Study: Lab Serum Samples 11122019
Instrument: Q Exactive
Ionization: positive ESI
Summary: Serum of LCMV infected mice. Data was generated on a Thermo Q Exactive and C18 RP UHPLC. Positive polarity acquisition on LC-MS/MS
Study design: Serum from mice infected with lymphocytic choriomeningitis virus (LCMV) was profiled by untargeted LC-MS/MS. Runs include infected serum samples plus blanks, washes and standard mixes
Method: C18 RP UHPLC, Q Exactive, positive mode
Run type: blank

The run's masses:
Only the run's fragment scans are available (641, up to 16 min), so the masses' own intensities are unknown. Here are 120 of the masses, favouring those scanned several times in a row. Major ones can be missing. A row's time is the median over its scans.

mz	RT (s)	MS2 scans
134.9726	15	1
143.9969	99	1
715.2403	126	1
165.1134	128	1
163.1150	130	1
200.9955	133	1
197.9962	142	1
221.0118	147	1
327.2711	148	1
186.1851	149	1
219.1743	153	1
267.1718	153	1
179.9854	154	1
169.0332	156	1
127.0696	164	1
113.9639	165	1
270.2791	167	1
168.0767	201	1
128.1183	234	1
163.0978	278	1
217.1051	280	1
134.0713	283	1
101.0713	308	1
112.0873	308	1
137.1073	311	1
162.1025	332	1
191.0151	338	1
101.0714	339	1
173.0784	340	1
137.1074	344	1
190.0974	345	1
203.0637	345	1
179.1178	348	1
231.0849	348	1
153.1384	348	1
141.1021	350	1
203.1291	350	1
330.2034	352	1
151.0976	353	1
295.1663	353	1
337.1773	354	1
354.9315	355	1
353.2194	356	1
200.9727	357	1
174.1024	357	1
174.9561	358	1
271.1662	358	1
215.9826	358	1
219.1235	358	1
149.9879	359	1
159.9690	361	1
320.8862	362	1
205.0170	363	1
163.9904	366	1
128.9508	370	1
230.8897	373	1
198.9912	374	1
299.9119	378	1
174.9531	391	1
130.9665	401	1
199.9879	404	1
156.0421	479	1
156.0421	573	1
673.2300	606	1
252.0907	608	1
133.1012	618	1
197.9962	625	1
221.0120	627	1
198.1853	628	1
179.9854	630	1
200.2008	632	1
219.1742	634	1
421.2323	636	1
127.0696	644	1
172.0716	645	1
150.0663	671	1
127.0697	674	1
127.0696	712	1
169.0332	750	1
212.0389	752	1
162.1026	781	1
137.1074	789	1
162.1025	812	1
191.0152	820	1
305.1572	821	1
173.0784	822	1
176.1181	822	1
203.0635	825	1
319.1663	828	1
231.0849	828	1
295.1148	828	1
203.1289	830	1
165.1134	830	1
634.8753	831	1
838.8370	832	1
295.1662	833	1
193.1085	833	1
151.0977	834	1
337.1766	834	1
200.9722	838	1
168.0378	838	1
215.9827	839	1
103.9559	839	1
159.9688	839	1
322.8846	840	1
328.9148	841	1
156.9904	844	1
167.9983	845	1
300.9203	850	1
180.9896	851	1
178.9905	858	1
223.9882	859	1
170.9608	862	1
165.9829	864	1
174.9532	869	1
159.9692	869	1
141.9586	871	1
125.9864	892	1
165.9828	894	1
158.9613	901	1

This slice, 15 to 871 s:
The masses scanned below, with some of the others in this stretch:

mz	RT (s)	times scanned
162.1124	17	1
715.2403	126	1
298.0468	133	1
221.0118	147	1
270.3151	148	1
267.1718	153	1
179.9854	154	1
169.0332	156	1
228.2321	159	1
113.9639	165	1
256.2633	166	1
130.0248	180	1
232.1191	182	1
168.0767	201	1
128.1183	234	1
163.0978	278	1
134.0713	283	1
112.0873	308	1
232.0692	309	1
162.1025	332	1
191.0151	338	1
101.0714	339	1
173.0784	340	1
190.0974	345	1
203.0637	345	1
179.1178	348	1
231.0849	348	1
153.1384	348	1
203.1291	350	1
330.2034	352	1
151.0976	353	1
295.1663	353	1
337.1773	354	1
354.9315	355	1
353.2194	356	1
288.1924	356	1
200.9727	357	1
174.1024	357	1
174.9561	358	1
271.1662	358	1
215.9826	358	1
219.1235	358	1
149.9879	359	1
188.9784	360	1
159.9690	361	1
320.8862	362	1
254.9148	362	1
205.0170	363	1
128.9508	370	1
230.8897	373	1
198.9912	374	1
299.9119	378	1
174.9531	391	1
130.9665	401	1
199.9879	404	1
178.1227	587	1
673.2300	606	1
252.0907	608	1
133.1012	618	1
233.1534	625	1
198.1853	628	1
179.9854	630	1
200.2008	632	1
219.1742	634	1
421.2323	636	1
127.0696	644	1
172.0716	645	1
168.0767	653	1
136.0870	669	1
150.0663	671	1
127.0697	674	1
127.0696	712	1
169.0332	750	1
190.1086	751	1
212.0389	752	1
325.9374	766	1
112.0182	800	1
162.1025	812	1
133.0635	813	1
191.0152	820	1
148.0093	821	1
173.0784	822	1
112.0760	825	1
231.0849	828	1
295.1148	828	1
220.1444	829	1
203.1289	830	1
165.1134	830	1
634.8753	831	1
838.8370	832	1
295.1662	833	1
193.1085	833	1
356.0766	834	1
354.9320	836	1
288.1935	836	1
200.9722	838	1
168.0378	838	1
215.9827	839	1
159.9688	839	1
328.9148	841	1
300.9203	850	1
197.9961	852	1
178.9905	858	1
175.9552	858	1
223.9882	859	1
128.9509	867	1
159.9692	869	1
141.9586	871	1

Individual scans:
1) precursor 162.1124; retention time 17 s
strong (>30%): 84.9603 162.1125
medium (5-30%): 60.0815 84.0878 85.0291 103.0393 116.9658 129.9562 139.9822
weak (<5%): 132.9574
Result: Ion formula C7H16NO3+; adduct and structure open.

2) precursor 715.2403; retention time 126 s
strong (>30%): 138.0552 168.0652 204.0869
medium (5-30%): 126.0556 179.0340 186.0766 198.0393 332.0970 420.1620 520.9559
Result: Ion formula C27H43N2O20+; adduct and structure open. Confidence 0.98. Likely class: Organooxygen compounds.
Assigned peaks:
  m/z 126.0556 C6H8NO2+
  m/z 138.0552 C7H8NO2+
  m/z 168.0652 C8H10NO3+
  m/z 179.0340 C9H7O4+
  m/z 186.0766 C8H12NO4+
  m/z 198.0393 C8H8NO5+
  m/z 204.0869 C8H14NO5+

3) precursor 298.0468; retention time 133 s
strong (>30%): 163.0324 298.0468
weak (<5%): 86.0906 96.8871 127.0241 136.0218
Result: Ion C15H12N3S2+, likely [M+H]+ of C15H11N3S2; structure open. Confidence 0.89.
Assigned peaks:
  m/z 136.0218 C7H6NS+
  m/z 163.0324 C8H7N2S+
  m/z 298.0468 C15H12N3S2+ precursor

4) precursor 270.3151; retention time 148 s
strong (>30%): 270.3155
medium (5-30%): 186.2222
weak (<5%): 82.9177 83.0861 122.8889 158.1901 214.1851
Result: Ion formula C18H40N+; adduct and structure open. Confidence 0.97. Likely class: Organonitrogen compounds.
Assigned peaks:
  m/z 83.0861 C6H11+
  m/z 158.1901 C10H24N+
  m/z 186.2222 C12H28N+
  m/z 270.3155 C18H40N+ precursor

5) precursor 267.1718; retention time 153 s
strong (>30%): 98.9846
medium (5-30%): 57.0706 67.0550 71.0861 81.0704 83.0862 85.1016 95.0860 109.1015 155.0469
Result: Tentative formulas, best first: C12H28O4P+ 0.47; C17H24NaO+ 0.13. By mass alone: 109.1015 C8H13+, 95.0860 C7H11+, 85.1016 C6H13+, 83.0862 C6H11+, 81.0704 C6H9+, 71.0861 C5H11+.

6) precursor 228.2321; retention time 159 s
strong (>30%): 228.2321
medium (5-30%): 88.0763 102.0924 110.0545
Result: Ion C14H30NO+, likely [M+H]+ of C14H29NO; structure open. Confidence 0.92.
Candidates for C14H29NO [M+H]+, with the chance of each:
  41% Tetradecanamide, CCCCCCCCCCCCCC(N)=O
  5% N-decylbutanamide, CCCCCCCCCCNC(=O)CCC
  4% CC(=O)NCCCCCCCCCC(C)C (in silico)
  50% none of these
Assigned peaks:
  m/z 88.0763 C4H10NO+
  m/z 102.0924 C5H12NO+
  m/z 228.2321 C14H30NO+ precursor

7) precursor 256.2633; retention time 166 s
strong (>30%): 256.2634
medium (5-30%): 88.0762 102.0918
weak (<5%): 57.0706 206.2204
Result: Ion C16H34NO+, likely [M+H]+ of C16H33NO; structure open. Confidence 0.92.
Assigned peaks:
  m/z 57.0706 C4H9+
  m/z 88.0762 C4H10NO+
  m/z 102.0918 C5H12NO+
  m/z 256.2634 C16H34NO+ precursor

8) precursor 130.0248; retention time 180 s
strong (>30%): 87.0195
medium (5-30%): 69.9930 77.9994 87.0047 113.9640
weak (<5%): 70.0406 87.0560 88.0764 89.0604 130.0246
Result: Ion C3H4N3O3+, likely [M+H]+ of C3H3N3O3; structure open. Confidence 0.99. Likely class: Triazines.
Candidates for C3H3N3O3 [M+H]+, with the chance of each:
  26% Cyanuric acid, Oc1nc(O)nc(O)n1
  74% none of these
Assigned peaks:
  m/z 69.9930 C2NO2+
  m/z 87.0195 C2H3N2O2+
  m/z 130.0246 C3H4N3O3+ precursor

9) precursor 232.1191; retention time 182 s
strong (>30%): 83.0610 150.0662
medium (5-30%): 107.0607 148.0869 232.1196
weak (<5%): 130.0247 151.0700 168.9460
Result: Ion C11H14N5O+, likely [M+H]+ of C11H13N5O; structure open. Confidence 0.82.
Assigned peaks:
  m/z 83.0610 C4H7N2+
  m/z 107.0607 C6H7N2+
  m/z 148.0869 C8H10N3+
  m/z 150.0662 C7H8N3O+
  m/z 232.1196 C11H14N5O+ precursor

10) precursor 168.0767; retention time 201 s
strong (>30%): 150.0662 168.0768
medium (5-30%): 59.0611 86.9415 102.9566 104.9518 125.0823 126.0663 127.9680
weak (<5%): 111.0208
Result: Ion C7H10N3O2+, likely [M+H]+ of C7H9N3O2; structure open. Confidence 0.94.
Candidates for C7H9N3O2 [M+H]+, with the chance of each:
  6% N-(6-methoxypyrimidin-4-yl)acetamide, COc1cc(NC(C)=O)ncn1
  4% CC(=O)c1c(N)nc(C)[nH]c1=O (in silico)
  3% N-(2-methyl-6-oxo-1H-pyrimidin-4-yl)acetamide, CC(=O)Nc1cc(=O)[nH]c(C)n1 (in silico)
  87% none of these
Assigned peaks:
  m/z 59.0611 C2H7N2+
  m/z 126.0663 C5H8N3O+
  m/z 150.0662 C7H8N3O+
  m/z 168.0768 C7H10N3O2+ precursor

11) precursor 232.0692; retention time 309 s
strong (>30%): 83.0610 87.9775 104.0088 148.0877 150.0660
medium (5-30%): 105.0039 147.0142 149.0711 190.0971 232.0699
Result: By mass alone: 149.0711 C8H9N2O+, 148.0877 C8H10N3+, 83.0610 C4H7N2+.

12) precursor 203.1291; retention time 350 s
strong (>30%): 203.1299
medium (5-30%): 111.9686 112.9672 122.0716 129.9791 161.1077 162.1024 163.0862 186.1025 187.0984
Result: Ion formula C11H15N4+; adduct and structure open. Another ion of the same compound would help confirm this. Confidence 0.97.
Assigned peaks:
  m/z 122.0716 C6H8N3+
  m/z 161.1077 C10H13N2+
  m/z 162.1024 C9H12N3+
  m/z 186.1025 C11H12N3+
  m/z 187.0984 C10H11N4+
  m/z 203.1299 C11H15N4+ precursor

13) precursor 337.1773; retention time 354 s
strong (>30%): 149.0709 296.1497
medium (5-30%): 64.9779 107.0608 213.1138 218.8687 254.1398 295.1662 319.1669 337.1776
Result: By mass alone: 149.0709 C8H9N2O+, 107.0608 C6H7N2+.

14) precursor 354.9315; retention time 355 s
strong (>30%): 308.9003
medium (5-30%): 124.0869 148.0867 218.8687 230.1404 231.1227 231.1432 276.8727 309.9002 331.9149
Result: Reads as inorganic or metal-containing ion. Confidence 0.80.

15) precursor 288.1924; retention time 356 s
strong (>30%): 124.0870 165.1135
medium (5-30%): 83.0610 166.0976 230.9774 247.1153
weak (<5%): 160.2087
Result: By mass alone: 165.1135 C8H13N4+, 124.0870 C6H10N3+, 83.0610 C4H7N2+.

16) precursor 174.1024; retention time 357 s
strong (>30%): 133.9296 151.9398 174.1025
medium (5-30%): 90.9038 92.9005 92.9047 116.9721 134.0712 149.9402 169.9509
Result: Ion formula probably C10H12N3+. The call may need more than this one scan. Some main peaks are unassigned, so the spectrum may be mixed.

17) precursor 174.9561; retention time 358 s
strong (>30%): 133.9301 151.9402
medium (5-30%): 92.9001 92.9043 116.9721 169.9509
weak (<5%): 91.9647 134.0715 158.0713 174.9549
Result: Reads as inorganic or metal-containing ion. Confidence 0.80.

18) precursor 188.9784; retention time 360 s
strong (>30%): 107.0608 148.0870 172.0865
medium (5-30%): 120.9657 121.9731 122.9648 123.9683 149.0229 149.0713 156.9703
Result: No annotation.

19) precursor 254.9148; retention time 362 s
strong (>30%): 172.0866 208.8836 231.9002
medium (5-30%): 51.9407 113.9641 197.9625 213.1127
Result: Reads as inorganic or metal-containing ion. Confidence 0.65.

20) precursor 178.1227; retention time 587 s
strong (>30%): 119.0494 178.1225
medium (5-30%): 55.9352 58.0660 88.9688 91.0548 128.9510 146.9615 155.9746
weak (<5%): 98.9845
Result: Ion formula C11H16NO+; adduct and structure open. Confidence 1.00.
Assigned peaks:
  m/z 58.0660 C3H8N+
  m/z 91.0548 C7H7+
  m/z 119.0494 C8H7O+
  m/z 178.1225 C11H16NO+ precursor

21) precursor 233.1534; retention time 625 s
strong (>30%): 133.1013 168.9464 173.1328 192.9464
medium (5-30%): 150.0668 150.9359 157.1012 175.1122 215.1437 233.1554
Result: Ion formula C15H21O2+; adduct and structure open. Confidence 0.98.
Candidates for C15H20O2 [M+H]+, with the chance of each:
  29% 1-(2,4,6-trimethylphenyl)hexane-2,5-dione, CC(=O)CCC(=O)Cc1c(C)cc(C)cc1C
  71% none of these
Assigned peaks:
  m/z 133.1013 C10H13+
  m/z 157.1012 C12H13+
  m/z 173.1328 C13H17+
  m/z 175.1122 C12H15O+
  m/z 215.1437 C15H19O+
  m/z 233.1554 C15H21O2+ precursor

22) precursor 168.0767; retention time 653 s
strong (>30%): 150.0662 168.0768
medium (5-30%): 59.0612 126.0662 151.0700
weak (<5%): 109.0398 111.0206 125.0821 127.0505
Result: Ion C7H10N3O2+, likely [M+H]+ of C7H9N3O2; structure open. Confidence 0.95.
Candidates for C7H9N3O2 [M+H]+, with the chance of each:
  6% N-(6-methoxypyrimidin-4-yl)acetamide, COc1cc(NC(C)=O)ncn1
  4% CC(=O)c1c(N)nc(C)[nH]c1=O (in silico)
  3% N-(2-methyl-6-oxo-1H-pyrimidin-4-yl)acetamide, CC(=O)Nc1cc(=O)[nH]c(C)n1 (in silico)
  87% none of these
Assigned peaks:
  m/z 59.0612 C2H7N2+
  m/z 126.0662 C5H8N3O+
  m/z 150.0662 C7H8N3O+
  m/z 168.0768 C7H10N3O2+ precursor

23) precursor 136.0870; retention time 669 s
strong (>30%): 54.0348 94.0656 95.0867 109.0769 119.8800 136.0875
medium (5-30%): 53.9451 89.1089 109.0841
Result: Ion C7H10N3+, likely [M+H]+ of C7H9N3; structure open.

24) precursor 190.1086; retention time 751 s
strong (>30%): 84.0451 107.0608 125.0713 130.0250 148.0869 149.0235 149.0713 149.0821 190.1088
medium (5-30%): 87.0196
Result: Ion formula probably C9H12N5+.

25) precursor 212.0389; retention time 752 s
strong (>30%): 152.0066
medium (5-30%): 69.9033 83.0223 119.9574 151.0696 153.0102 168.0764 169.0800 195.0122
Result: Ion C4H7N5NaO4+, likely [M+Na]+ of C4H7N5O4; structure open. Confidence 0.88.
Candidates for C4H7N5O4 [M+Na]+, with the chance of each:
  10% tetrauret, NC(=O)NC(=O)NC(=O)NC(N)=O
  90% none of these
Assigned peaks:
  m/z 152.0066 C3H3N3NaO3+
  m/z 195.0122 C4H4N4NaO4+

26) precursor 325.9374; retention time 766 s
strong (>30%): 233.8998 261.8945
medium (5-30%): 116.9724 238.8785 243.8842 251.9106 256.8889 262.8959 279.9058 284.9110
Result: Reads as inorganic or metal-containing ion. Confidence 0.80.

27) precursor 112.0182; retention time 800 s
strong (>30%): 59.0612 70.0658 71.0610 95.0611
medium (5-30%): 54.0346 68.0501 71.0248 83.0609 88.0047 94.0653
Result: No annotation.

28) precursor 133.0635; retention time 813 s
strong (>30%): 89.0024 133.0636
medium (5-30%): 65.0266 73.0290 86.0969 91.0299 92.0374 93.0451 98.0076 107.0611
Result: By mass alone: 93.0451 C5H5N2+.

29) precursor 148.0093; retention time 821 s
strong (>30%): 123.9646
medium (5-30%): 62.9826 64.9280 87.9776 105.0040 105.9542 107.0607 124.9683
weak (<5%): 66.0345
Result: Reads as inorganic or metal-containing ion. Confidence 0.80.

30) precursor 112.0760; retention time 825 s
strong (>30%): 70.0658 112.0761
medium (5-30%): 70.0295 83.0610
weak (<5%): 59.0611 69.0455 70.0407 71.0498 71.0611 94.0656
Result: Ion C6H10NO+, likely [M+H]+ of C6H9NO; structure open. Confidence 0.94.
Candidates for C6H9NO [M+H]+, with the chance of each:
  6% N-Vinyl-2-pyrrolidone, C=CN1CCCC1=O
  5% 2-methyl-3,5-dihydro-2H-pyridin-4-one, CC1CC(=O)CC=N1
  4% Cc1nc(C)c(C)o1
  3% 4-[(E)-prop-1-enyl]azetidin-2-one, CC=CC1CC(=O)N1
  82% none of these
Assigned peaks:
  m/z 70.0295 C3H4NO+
  m/z 70.0658 C4H8N+
  m/z 71.0498 C4H7O+
  m/z 94.0656 C6H8N+
  m/z 112.0761 C6H10NO+ precursor

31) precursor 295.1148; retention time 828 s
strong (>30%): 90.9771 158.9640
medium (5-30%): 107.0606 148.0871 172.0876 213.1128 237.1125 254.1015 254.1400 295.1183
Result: By mass alone: 148.0871 C8H10N3+, 107.0606 C6H7N2+.

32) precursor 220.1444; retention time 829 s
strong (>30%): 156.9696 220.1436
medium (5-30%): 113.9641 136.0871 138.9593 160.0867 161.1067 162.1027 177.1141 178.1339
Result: Ion formula probably C12H18N3O+. The call may need more than this one scan.

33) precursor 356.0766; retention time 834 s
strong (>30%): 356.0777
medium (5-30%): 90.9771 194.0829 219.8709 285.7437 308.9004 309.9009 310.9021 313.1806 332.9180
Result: Reads as inorganic or metal-containing ion. Confidence 0.65.

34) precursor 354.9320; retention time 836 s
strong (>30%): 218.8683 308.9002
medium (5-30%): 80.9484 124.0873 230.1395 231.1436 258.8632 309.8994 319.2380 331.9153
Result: Reads as inorganic or metal-containing ion. Confidence 0.80.

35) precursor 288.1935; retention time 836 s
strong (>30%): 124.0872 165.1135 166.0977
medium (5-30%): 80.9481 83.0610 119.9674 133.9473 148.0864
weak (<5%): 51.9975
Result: By mass alone: 165.1135 C8H13N4+, 124.0872 C6H10N3+, 83.0610 C4H7N2+.

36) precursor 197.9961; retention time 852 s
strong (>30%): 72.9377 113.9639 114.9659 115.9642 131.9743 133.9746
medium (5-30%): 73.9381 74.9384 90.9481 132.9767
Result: Reads as inorganic or metal-containing ion. Confidence 0.80.

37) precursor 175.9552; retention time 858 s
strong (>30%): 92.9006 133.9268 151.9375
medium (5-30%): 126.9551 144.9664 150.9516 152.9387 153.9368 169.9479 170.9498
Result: Reads as inorganic or metal-containing ion. Confidence 0.80.

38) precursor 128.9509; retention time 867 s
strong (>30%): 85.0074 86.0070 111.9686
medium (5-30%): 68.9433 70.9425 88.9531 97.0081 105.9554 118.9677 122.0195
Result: Unknown.

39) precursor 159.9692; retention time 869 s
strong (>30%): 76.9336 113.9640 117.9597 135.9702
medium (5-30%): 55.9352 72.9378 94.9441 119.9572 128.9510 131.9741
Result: Reads as inorganic or metal-containing ion. Confidence 0.80.

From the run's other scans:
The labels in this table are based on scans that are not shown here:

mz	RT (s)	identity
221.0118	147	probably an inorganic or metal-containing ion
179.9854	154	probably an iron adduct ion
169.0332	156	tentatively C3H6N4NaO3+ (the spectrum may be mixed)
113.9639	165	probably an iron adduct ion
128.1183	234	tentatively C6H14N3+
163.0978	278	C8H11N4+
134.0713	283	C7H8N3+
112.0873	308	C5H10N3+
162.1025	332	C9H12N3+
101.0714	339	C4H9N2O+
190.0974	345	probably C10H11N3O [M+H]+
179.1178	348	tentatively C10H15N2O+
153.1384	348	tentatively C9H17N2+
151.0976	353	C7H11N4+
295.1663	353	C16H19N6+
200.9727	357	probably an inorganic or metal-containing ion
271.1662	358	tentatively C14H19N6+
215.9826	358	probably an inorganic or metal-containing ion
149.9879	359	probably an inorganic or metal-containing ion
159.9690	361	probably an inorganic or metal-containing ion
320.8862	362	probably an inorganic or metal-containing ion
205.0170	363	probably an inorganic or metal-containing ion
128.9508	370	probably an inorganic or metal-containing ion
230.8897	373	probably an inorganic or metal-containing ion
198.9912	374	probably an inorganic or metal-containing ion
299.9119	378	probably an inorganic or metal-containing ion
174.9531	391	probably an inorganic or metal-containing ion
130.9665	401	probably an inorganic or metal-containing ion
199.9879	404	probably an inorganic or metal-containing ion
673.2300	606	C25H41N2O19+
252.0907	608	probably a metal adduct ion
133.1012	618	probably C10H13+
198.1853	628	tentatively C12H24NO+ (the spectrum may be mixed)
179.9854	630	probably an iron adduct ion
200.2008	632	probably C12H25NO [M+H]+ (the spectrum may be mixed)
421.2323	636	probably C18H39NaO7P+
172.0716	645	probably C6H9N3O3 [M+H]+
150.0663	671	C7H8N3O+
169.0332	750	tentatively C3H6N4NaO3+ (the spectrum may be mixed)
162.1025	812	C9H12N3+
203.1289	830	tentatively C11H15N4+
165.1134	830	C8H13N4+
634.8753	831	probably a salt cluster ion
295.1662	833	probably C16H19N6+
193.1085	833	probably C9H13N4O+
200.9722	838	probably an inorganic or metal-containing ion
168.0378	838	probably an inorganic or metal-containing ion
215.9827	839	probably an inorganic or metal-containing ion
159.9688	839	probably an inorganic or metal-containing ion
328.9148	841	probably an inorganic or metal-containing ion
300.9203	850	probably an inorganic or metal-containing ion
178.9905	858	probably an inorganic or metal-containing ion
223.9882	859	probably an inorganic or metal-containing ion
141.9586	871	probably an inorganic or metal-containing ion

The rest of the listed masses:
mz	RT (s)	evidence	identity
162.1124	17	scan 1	probably C7H16NO3+
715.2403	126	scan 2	C27H43N2O20+
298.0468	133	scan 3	probably C15H11N3S2 [M+H]+
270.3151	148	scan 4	C18H40N+
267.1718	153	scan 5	unassigned
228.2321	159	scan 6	probably C14H29NO [M+H]+
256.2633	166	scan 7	probably C16H33NO [M+H]+
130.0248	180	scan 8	probably C3H3N3O3 [M+H]+
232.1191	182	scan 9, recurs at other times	probably C11H13N5O [M+H]+ (perhaps background, or a peak's tail)
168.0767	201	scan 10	probably C7H9N3O2 [M+H]+
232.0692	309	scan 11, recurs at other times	unassigned (perhaps background, or a peak's tail)
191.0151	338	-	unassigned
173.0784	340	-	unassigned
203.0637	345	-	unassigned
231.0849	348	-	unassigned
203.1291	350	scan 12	probably C11H15N4+
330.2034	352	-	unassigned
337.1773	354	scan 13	unassigned
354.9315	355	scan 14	probably an inorganic or metal-containing ion
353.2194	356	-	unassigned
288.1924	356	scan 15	unassigned
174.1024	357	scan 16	tentatively C10H12N3+ (the spectrum may be mixed)
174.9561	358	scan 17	probably an inorganic or metal-containing ion
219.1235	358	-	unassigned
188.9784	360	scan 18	unassigned
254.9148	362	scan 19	probably an inorganic or metal-containing ion
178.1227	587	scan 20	C11H16NO+
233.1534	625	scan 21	C15H21O2+
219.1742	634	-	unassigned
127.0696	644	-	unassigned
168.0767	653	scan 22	probably C7H9N3O2 [M+H]+
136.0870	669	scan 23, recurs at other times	probably C7H9N3 [M+H]+ (perhaps background, or a peak's tail)
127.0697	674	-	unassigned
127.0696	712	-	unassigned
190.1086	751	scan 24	tentatively C9H12N5+
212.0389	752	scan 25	probably C4H7N5O4 [M+Na]+
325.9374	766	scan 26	probably an inorganic or metal-containing ion
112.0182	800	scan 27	unassigned
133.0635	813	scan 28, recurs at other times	unassigned (perhaps background, or a peak's tail)
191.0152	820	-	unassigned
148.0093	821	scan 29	probably an inorganic or metal-containing ion
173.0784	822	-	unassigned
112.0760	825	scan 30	probably C6H9NO [M+H]+
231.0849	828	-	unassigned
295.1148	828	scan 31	unassigned
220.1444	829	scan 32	tentatively C12H18N3O+
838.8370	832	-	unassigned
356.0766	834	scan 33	probably an inorganic or metal-containing ion
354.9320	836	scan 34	probably an inorganic or metal-containing ion
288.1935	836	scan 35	unassigned
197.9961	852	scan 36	probably an inorganic or metal-containing ion
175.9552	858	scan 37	probably an inorganic or metal-containing ion
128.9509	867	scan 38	unassigned
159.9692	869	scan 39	probably an inorganic or metal-containing ion